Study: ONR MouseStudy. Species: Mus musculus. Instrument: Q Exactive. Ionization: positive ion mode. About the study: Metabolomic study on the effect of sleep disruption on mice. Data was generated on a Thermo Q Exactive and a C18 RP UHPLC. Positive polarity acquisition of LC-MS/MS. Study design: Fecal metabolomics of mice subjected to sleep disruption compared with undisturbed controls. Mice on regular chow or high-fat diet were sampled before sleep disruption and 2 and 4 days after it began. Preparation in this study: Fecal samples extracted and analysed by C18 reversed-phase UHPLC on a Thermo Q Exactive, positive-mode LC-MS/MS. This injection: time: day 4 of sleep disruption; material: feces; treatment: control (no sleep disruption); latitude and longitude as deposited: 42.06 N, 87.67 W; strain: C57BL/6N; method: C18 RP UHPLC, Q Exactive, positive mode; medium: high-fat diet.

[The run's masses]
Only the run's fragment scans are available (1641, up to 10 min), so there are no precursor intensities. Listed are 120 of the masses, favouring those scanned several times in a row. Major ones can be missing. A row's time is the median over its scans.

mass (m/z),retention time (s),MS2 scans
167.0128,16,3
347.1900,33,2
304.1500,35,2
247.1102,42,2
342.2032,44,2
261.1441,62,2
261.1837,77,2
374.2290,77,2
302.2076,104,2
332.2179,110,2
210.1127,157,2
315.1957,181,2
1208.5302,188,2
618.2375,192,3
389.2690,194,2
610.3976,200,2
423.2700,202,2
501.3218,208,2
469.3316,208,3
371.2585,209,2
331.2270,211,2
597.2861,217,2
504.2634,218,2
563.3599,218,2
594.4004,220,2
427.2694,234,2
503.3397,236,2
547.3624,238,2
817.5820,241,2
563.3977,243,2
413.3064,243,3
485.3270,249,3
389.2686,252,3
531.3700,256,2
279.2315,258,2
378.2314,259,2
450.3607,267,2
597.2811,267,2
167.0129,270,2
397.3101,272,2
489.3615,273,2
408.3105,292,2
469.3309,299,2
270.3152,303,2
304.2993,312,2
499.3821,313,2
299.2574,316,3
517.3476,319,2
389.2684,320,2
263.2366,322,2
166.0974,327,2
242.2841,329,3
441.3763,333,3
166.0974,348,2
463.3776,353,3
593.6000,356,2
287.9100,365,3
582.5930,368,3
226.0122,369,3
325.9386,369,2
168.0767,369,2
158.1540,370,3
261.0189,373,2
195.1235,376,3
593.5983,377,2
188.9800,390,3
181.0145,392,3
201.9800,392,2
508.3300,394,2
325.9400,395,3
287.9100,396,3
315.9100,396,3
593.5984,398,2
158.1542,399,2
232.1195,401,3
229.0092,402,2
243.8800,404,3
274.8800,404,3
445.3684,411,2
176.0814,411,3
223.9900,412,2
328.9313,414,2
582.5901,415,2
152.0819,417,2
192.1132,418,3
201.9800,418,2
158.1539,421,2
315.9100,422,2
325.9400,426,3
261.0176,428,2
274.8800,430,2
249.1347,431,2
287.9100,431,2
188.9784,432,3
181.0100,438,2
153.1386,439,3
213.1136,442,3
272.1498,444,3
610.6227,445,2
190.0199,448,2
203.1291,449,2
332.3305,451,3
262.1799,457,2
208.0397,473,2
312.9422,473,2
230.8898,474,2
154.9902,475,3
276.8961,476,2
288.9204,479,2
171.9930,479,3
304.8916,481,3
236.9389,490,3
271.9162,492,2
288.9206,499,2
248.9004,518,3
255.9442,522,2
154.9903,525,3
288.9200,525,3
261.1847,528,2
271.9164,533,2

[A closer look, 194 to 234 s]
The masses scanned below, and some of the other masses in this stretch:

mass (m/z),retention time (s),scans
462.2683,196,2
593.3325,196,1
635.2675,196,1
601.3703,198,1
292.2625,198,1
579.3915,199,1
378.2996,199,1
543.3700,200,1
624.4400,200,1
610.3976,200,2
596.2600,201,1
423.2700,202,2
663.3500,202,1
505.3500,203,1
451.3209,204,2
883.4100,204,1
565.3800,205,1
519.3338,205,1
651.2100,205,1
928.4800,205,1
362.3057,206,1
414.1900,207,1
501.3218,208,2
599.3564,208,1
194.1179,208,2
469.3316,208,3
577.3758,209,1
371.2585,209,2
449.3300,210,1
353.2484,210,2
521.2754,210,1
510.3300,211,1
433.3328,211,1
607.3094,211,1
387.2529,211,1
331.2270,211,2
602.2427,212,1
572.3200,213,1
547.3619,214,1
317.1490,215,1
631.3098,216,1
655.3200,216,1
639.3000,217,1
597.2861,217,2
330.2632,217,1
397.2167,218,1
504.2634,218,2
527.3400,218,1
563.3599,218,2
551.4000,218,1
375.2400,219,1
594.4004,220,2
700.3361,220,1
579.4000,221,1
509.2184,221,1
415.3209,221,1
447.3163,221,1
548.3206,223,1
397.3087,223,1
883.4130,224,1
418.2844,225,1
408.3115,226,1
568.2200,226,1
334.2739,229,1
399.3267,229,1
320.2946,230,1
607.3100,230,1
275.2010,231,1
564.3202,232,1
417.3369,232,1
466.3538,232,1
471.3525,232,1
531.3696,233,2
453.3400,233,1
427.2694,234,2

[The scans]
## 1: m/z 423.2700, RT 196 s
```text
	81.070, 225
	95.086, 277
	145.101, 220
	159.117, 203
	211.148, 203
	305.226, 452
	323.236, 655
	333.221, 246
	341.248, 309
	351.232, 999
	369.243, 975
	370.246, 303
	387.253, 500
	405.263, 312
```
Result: Small ions: 159.117 C12H15+, 145.101 C11H13+, 95.086 C7H11+, 81.070 C6H9+.

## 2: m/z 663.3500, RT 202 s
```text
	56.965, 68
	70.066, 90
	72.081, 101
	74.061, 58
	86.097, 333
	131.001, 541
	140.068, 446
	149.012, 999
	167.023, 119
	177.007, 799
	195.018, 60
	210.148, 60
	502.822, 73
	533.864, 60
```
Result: Small ions: 86.097 C5H12N+, 74.061 C3H8NO+, 72.081 C4H10N+, 70.066 C4H8N+.

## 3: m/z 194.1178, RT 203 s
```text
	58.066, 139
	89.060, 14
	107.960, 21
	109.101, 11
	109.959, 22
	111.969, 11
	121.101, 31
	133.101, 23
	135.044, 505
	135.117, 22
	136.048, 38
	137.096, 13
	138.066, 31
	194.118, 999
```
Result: The ion is C11H16NO2+.
Peak formulas, by exact mass:
  194.118 = C11H16NO2+ (precursor)
  135.117 = C10H15+
  135.044 = C8H7O2+
  133.101 = C10H13+
  121.101 = C9H13+
  58.066 = C3H8N+

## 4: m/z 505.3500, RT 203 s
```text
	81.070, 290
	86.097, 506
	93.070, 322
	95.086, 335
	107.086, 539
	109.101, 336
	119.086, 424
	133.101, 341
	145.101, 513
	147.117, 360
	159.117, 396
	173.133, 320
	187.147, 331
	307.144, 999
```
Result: Small ions: 173.133 C13H17+, 159.117 C12H15+, 147.117 C11H15+, 145.101 C11H13+, 133.101 C10H13+, 119.086 C9H11+, 109.101 C8H13+, 107.086 C8H11+, 95.086 C7H11+, 93.070 C7H9+, 86.097 C5H12N+, 81.070 C6H9+.

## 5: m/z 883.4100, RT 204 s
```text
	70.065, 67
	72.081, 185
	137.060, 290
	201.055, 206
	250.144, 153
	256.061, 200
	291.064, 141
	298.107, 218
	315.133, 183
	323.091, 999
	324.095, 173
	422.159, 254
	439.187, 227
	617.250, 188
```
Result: Small ions: 72.081 C4H10N+, 70.065 C4H8N+.

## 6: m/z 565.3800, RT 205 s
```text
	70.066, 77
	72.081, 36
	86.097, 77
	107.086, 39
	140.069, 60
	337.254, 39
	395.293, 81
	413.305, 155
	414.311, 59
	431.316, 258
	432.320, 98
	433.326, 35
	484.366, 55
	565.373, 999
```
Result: Small ions: 107.086 C8H11+, 86.097 C5H12N+, 72.081 C4H10N+, 70.066 C4H8N+.

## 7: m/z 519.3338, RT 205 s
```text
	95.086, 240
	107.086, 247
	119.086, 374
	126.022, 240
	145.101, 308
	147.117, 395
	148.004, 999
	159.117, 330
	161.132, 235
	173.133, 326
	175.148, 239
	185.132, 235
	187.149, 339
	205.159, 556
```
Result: Small ions: 173.133 C13H17+, 161.132 C12H17+, 159.117 C12H15+, 147.117 C11H15+, 145.101 C11H13+, 119.086 C9H11+, 107.086 C8H11+, 95.086 C7H11+.

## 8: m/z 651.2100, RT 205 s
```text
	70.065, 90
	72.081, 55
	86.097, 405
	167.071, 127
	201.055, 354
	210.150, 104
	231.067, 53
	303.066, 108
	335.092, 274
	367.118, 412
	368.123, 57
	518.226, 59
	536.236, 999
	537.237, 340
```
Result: Small ions: 167.071 C9H11O3+, 86.097 C5H12N+, 72.081 C4H10N+, 70.065 C4H8N+.

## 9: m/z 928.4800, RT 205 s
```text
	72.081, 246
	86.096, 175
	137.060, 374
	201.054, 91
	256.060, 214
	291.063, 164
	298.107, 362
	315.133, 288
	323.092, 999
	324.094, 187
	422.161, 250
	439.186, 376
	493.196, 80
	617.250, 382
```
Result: Small ions: 86.096 C5H12N+, 72.081 C4H10N+.

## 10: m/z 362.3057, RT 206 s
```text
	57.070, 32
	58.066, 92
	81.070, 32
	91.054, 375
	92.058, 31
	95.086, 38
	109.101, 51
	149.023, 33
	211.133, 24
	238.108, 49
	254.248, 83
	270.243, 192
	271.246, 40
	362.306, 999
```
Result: Tentatively C[N+](C)(CCCCCCCCCCCCCC(=O)O)Cc1ccccc1 or a related isomer (C23H40NO2, [M]+).
Candidates for C23H40NO2 [M]+, with the chance of each:
  C[N+](C)(CCCCCCCCCCCCCC(=O)O)Cc1ccccc1 (23%)
  none of these (77%)
Peak formulas, by exact mass:
  362.306 = C23H40NO2+ (precursor)
  270.243 = C16H32NO2+
  254.248 = C16H32NO+
  109.101 = C8H13+
  95.086 = C7H11+
  91.054 = C7H7+
  81.070 = C6H9+
  58.066 = C3H8N+
  57.070 = C4H9+

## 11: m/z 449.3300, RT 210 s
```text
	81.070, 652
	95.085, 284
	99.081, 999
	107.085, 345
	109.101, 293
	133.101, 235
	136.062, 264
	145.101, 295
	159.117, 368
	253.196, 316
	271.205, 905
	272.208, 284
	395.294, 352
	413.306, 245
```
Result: The ion is C27H45O5+.
Peak formulas, by exact mass:
  413.306 = C27H41O3+
  395.294 = C27H39O2+
  271.205 = C19H27O+
  159.117 = C12H15+
  145.101 = C11H13+
  133.101 = C10H13+
  109.101 = C8H13+
  107.085 = C8H11+
  99.081 = C6H11O+
  95.085 = C7H11+
  81.070 = C6H9+

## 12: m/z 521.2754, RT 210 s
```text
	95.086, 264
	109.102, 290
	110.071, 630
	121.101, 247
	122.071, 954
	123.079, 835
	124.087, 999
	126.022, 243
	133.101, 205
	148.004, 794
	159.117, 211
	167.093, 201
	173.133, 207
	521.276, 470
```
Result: Small ions: 173.133 C13H17+, 159.117 C12H15+, 133.101 C10H13+, 121.101 C9H13+, 109.102 C8H13+, 95.086 C7H11+.

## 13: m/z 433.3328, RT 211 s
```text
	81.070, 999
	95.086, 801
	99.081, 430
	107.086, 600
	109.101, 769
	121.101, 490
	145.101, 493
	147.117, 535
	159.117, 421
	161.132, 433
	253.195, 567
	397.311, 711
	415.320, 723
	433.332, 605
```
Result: Losses from the precursor: 2 H2O to 397.311. Small ions: 161.132 C12H17+, 159.117 C12H15+, 147.117 C11H15+, 145.101 C11H13+, 121.101 C9H13+, 109.101 C8H13+, 107.086 C8H11+, 95.086 C7H11+, 81.070 C6H9+.

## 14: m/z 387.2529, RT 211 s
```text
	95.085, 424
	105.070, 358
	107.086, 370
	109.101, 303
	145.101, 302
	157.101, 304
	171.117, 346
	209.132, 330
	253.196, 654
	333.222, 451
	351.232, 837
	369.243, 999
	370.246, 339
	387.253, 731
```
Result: The ion is C24H35O4+. Likely class: Steroids and steroid derivatives.
Peak formulas, by exact mass:
  387.253 = C24H35O4+ (precursor)
  369.243 = C24H33O3+
  351.232 = C24H31O2+
  333.222 = C24H29O+
  253.196 = C19H25+
  209.132 = C16H17+
  171.117 = C13H15+
  157.101 = C12H13+
  145.101 = C11H13+
  109.101 = C8H13+
  107.086 = C8H11+
  105.070 = C8H9+
  95.085 = C7H11+

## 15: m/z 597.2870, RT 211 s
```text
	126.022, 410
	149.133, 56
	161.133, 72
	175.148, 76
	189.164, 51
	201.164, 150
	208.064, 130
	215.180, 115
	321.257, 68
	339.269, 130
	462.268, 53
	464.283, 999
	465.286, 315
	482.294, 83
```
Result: [M+NH4]+ of C26H45NO9S2; probably Taurochenodeoxycholic acid 3-sulfate, CC(CCC(=O)NCCS(=O)(=O)O)C1CCC2C3C(O)CC4CC(OS(=O)(=O)O)CCC4(C)C3CCC12C or a near isomer. A better scan would help confirm this.
Candidates for C26H45NO9S2 [M+NH4]+, with the chance of each:
  Taurochenodeoxycholic acid 3-sulfate, CC(CCC(=O)NCCS(=O)(=O)O)C1CCC2C3C(O)CC4CC(OS(=O)(=O)O)CCC4(C)C3CCC12C (35%)
  Taurochenodeoxycholic acid 7-sulfate, CC(CCC(=O)NCCS(=O)(=O)O)C1CCC2C3C(OS(=O)(=O)O)CC4CC(O)CCC4(C)C3CCC12C (11%)
  taurodeoxycholic acid 3-sulfate, CC(CCC(=O)NCCS(=O)(=O)O)C1CCC2C3CCC4CC(OS(=O)(=O)O)CCC4(C)C3CC(O)C12C (8%)
  none of these (46%)
Peak formulas, by exact mass:
  464.283 = C22H42NO9+
  462.268 = C22H40NO9+
  339.269 = C24H35O+
  215.180 = C16H23+
  208.064 = C7H14NO4S+
  201.164 = C15H21+
  189.164 = C14H21+
  175.148 = C13H19+
  161.133 = C12H17+
  149.133 = C11H17+
  126.022 = C2H8NO3S+

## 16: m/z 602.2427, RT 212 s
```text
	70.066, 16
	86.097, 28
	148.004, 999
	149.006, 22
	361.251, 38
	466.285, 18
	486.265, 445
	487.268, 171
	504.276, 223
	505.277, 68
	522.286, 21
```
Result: Elutes with scan 15, and the two masses fit one molecule, C26H45NO9S2, as [M+NH4]+ there and [M+Na]+ here. From this scan alone: taurodeoxycholic acid 3-sulfate, CC(CCC(=O)NCCS(=O)(=O)O)C1CCC2C3CCC4CC(OS(=O)(=O)O)CCC4(C)C3CC(O)C12C or a close isomer (C26H45NO9S2, [M+Na]+).
Candidates for C26H45NO9S2 [M+Na]+, with the chance of each:
  taurodeoxycholic acid 3-sulfate, CC(CCC(=O)NCCS(=O)(=O)O)C1CCC2C3CCC4CC(OS(=O)(=O)O)CCC4(C)C3CC(O)C12C (35%)
  Taurochenodeoxycholic acid 3-sulfate, CC(CCC(=O)NCCS(=O)(=O)O)C1CCC2C3C(O)CC4CC(OS(=O)(=O)O)CCC4(C)C3CCC12C (8%)
  Taurochenodeoxycholic acid 7-sulfate, CC(CCC(=O)NCCS(=O)(=O)O)C1CCC2C3C(OS(=O)(=O)O)CC4CC(O)CCC4(C)C3CCC12C (5%)
  none of these (52%)
Peak formulas, by exact mass:
  504.276 = C26H43NNaO5S+

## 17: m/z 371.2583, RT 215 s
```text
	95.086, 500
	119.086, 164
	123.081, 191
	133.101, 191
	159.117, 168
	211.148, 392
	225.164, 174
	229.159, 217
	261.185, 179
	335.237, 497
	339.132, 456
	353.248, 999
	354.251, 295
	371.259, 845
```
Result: The ion is C24H35O3+.
Peak formulas, by exact mass:
  371.259 = C24H35O3+ (precursor)
  353.248 = C24H33O2+
  335.237 = C24H31O+
  261.185 = C17H25O2+
  229.159 = C16H21O+
  225.164 = C17H21+
  211.148 = C16H19+
  159.117 = C12H15+
  133.101 = C10H13+
  123.081 = C8H11O+
  119.086 = C9H11+
  95.086 = C7H11+

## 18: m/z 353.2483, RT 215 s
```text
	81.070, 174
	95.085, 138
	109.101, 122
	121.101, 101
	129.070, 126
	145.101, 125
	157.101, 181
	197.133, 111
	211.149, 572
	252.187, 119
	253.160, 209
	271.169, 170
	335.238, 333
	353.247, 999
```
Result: The ion is C24H33O2+. Likely class: Steroids and steroid derivatives.
Peak formulas, by exact mass:
  353.247 = C24H33O2+ (precursor)
  335.238 = C24H31O+
  271.169 = C18H23O2+
  253.160 = C18H21O+
  252.187 = C19H24+•
  211.149 = C16H19+
  197.133 = C15H17+
  157.101 = C12H13+
  145.101 = C11H13+
  129.070 = C10H9+
  121.101 = C9H13+
  109.101 = C8H13+
  95.085 = C7H11+
  81.070 = C6H9+

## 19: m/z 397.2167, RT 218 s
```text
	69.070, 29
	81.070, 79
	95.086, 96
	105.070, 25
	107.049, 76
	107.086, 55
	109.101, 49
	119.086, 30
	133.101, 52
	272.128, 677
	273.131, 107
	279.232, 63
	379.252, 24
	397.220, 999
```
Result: Small ions: 133.101 C10H13+, 109.101 C8H13+, 107.086 C8H11+, 95.086 C7H11+, 81.070 C6H9+.

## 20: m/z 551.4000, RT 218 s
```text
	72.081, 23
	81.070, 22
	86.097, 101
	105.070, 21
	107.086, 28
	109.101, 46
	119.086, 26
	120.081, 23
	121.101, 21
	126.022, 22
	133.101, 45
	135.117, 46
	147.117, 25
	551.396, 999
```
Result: Small ions: 147.117 C11H15+, 135.117 C10H15+, 133.101 C10H13+, 121.101 C9H13+, 120.081 C8H10N+, 119.086 C9H11+, 109.101 C8H13+, 107.086 C8H11+, 105.070 C8H9+, 86.097 C5H12N+, 81.070 C6H9+, 72.081 C4H10N+. Formula candidates: C38H51N2O+ 0.16.

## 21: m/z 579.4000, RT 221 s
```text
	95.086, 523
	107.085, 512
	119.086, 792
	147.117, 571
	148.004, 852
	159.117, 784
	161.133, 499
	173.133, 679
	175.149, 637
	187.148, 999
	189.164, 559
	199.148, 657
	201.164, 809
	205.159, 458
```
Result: Small ions: 173.133 C13H17+, 161.133 C12H17+, 159.117 C12H15+, 147.117 C11H15+, 119.086 C9H11+, 107.085 C8H11+, 95.086 C7H11+.

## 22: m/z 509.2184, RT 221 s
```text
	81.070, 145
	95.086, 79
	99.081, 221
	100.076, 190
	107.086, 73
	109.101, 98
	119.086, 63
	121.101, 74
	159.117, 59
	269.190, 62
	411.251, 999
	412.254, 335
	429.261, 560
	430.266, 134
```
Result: Ion C24H38NaO8S+, likely [M+Na]+ of C24H38O8S; structure open.
Candidates for C24H38O8S [M+Na]+, with the chance of each:
  CC(CCC(=O)O)C1CCC2C3C(O)CC4CC(OS(=O)(=O)O)CCC4(C)C3CC(=O)C12C (in silico) (13%)
  CC(CCC(=O)O)C1CCC2C3C(OS(=O)(=O)O)CC4CC(=O)CCC4(C)C3CC(O)C12C (13%)
  CC(CCC(=O)O)C1CCC2C3C(=O)CC4CC(O)CCC4(C)C3CC(OS(=O)(=O)O)C12C (in silico) (3%)
  none of these (71%)
Peak formulas, by exact mass:
  429.261 = C24H38NaO5+
  411.251 = C24H36NaO4+
  159.117 = C12H15+
  121.101 = C9H13+
  119.086 = C9H11+
  109.101 = C8H13+
  107.086 = C8H11+
  99.081 = C6H11O+
  95.086 = C7H11+
  81.070 = C6H9+

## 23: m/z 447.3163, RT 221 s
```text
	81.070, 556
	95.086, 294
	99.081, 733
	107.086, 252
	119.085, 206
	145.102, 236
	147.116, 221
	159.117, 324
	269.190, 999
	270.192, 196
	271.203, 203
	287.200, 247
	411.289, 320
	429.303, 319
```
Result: Small ions: 159.117 C12H15+, 147.116 C11H15+, 145.102 C11H13+, 119.085 C9H11+, 107.086 C8H11+, 95.086 C7H11+, 81.070 C6H9+.

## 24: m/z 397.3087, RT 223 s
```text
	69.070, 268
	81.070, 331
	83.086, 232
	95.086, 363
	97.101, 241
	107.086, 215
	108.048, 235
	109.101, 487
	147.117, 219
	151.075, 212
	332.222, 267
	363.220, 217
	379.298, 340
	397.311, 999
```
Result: The ion is C27H41O2+.
Peak formulas, by exact mass:
  397.311 = C27H41O2+ (precursor)
  379.298 = C27H39O+
  151.075 = C9H11O2+
  147.117 = C11H15+
  109.101 = C8H13+
  107.086 = C8H11+
  97.101 = C7H13+
  95.086 = C7H11+
  83.086 = C6H11+
  81.070 = C6H9+
  69.070 = C5H9+

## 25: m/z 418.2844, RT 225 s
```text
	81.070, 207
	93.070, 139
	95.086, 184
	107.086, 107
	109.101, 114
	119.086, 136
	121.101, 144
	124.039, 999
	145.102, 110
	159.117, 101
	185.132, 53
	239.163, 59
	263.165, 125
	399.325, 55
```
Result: Small ions: 159.117 C12H15+, 145.102 C11H13+, 121.101 C9H13+, 119.086 C9H11+, 109.101 C8H13+, 107.086 C8H11+, 95.086 C7H11+, 93.070 C7H9+, 81.070 C6H9+.

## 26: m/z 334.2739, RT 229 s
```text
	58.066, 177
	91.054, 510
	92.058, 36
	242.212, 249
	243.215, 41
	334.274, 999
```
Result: Ion C21H36NO2+, likely [M]+ of C21H36NO2; structure open. Likely class: Benzene and substituted derivatives.
Candidates for C21H36NO2 [M]+, with the chance of each:
  C[N+](C)(CCCCCCCCCCCC(=O)O)Cc1ccccc1 (in silico) (20%)
  none of these (80%)
Peak formulas, by exact mass:
  334.274 = C21H36NO2+ (precursor)
  242.212 = C14H28NO2+
  91.054 = C7H7+
  58.066 = C3H8N+

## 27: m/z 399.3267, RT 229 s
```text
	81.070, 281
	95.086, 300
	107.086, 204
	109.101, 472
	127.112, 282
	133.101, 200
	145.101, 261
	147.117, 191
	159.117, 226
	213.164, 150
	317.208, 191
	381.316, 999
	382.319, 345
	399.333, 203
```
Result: The ion is C27H43O2+.
Peak formulas, by exact mass:
  381.316 = C27H41O+
  213.164 = C16H21+
  159.117 = C12H15+
  147.117 = C11H15+
  145.101 = C11H13+
  133.101 = C10H13+
  127.112 = C8H15O+
  109.101 = C8H13+
  107.086 = C8H11+
  95.086 = C7H11+
  81.070 = C6H9+

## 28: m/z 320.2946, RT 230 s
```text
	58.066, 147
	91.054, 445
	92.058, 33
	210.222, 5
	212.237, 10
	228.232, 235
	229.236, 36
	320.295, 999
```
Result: Ion C21H38NO+, likely [M]+ of C21H38NO; structure open.
Candidates for C21H38NO [M]+, with the chance of each:
  benzyl-(12-hydroxydodecyl)-dimethylazanium, C[N+](C)(CCCCCCCCCCCCO)Cc1ccccc1 (48%)
  benzyl-(2-hydroxydodecyl)-dimethylazanium, CCCCCCCCCCC(O)C[N+](C)(C)Cc1ccccc1 (12%)
  benzyl-(11-hydroxydodecyl)-dimethylazanium, CC(O)CCCCCCCCCC[N+](C)(C)Cc1ccccc1 (10%)
  none of these (30%)
Peak formulas, by exact mass:
  320.295 = C21H38NO+ (precursor)
  228.232 = C14H30NO+
  91.054 = C7H7+
  58.066 = C3H8N+

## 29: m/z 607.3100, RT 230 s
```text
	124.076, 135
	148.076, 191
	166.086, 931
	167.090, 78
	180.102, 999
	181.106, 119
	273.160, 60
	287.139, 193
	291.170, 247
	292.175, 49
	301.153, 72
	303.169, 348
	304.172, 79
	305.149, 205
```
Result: Ion C33H43N4O7+, likely [M+H]+ of C33H42N4O7; structure open.
Peak formulas, by exact mass:
  305.149 = C16H21N2O4+
  303.169 = C17H23N2O3+
  291.170 = C16H23N2O3+
  287.139 = C16H19N2O3+
  273.160 = C16H21N2O2+
  180.102 = C10H14NO2+
  166.086 = C9H12NO2+
  148.076 = C9H10NO+
  124.076 = C7H10NO+

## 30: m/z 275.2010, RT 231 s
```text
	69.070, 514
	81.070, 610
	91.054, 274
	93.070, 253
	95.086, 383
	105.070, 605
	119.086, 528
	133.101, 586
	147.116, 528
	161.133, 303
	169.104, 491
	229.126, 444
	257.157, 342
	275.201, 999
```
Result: The ion is C18H27O2+. Likely class: Fatty Acyls.
Peak formulas, by exact mass:
  275.201 = C18H27O2+ (precursor)
  161.133 = C12H17+
  147.116 = C11H15+
  133.101 = C10H13+
  119.086 = C9H11+
  105.070 = C8H9+
  95.086 = C7H11+
  93.070 = C7H9+
  91.054 = C7H7+
  81.070 = C6H9+
  69.070 = C5H9+

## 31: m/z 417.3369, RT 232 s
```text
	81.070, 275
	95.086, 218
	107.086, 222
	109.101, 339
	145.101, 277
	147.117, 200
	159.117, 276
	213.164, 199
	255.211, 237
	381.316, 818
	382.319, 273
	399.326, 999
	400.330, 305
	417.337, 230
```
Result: The ion is C27H45O3+.
Peak formulas, by exact mass:
  417.337 = C27H45O3+ (precursor)
  399.326 = C27H43O2+
  381.316 = C27H41O+
  255.211 = C19H27+
  213.164 = C16H21+
  159.117 = C12H15+
  147.117 = C11H15+
  145.101 = C11H13+
  109.101 = C8H13+
  107.086 = C8H11+
  95.086 = C7H11+
  81.070 = C6H9+

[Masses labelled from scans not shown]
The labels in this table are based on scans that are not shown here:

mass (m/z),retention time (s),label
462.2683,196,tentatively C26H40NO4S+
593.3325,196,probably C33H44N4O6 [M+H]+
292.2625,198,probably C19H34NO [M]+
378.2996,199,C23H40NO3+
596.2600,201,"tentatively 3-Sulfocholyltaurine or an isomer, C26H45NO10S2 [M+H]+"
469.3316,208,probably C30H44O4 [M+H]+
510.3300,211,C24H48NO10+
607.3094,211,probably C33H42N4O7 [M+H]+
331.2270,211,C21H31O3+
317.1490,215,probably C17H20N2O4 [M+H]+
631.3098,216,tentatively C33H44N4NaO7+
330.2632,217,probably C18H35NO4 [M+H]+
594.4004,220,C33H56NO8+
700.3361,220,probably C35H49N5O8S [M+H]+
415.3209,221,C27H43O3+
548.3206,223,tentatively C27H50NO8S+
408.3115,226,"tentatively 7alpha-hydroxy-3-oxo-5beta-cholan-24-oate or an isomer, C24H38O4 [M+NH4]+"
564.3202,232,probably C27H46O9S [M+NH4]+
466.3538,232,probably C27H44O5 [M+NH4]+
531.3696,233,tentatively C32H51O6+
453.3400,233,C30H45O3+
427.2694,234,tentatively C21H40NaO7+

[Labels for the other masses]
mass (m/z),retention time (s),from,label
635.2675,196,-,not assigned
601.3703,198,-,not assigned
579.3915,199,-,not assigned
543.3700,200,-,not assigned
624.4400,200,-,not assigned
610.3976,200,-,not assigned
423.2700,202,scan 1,not assigned
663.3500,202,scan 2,not assigned
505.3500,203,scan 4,not assigned
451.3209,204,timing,probably [M+H-H2O]+ of the molecule that gives 469.3316 (C30H44O4)
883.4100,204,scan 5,not assigned
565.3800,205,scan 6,not assigned
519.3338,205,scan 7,not assigned
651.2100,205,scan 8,not assigned
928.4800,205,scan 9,not assigned
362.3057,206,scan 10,"tentatively C[N+](C)(CCCCCCCCCCCCCC(=O)O)Cc1ccccc1 or an isomer, C23H40NO2 [M]+"
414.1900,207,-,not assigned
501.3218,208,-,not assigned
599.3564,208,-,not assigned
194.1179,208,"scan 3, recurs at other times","C11H16NO2+ (perhaps background, or a peak's tail)"
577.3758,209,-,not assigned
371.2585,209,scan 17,C24H35O3+
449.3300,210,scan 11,C27H45O5+
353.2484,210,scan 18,C24H33O2+
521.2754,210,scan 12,not assigned
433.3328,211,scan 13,not assigned
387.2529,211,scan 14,C24H35O4+
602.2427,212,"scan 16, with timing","taurodeoxycholic acid 3-sulfate or an isomer, C26H45NO9S2 [M+Na]+, though it may just be [M+Na]+ of the molecule that gives 597.2861 (likely Taurochenodeoxycholic acid 3-sulfate or an isomer)"
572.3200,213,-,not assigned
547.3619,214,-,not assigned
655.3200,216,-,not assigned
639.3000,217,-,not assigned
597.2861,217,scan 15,"likely Taurochenodeoxycholic acid 3-sulfate or an isomer, C26H45NO9S2 [M+NH4]+"
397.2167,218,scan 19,not assigned
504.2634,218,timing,probably [M+NH4]+ of the molecule that gives 509.2184 (C24H38O8S)
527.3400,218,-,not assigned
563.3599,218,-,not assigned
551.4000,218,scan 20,not assigned
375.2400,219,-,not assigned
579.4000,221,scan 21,not assigned
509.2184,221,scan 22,probably C24H38O8S [M+Na]+
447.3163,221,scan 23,not assigned
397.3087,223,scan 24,C27H41O2+
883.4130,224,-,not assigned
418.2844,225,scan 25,not assigned
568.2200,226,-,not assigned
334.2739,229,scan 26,probably C21H36NO2 [M]+
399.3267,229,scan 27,C27H43O2+
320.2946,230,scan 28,probably C21H38NO [M]+
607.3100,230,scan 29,probably C33H42N4O7 [M+H]+
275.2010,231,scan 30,C18H27O2+
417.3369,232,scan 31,C27H45O3+
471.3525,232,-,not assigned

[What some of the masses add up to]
- At 208 s, 2 masses probably come from one molecule, C30H44O4: 469.3316 [M+H]+ and 451.3209 [M+H-H2O]+.
- At 221 s, 2 masses probably come from one molecule, C24H38O8S: 509.2184 [M+Na]+ and 504.2634 [M+NH4]+.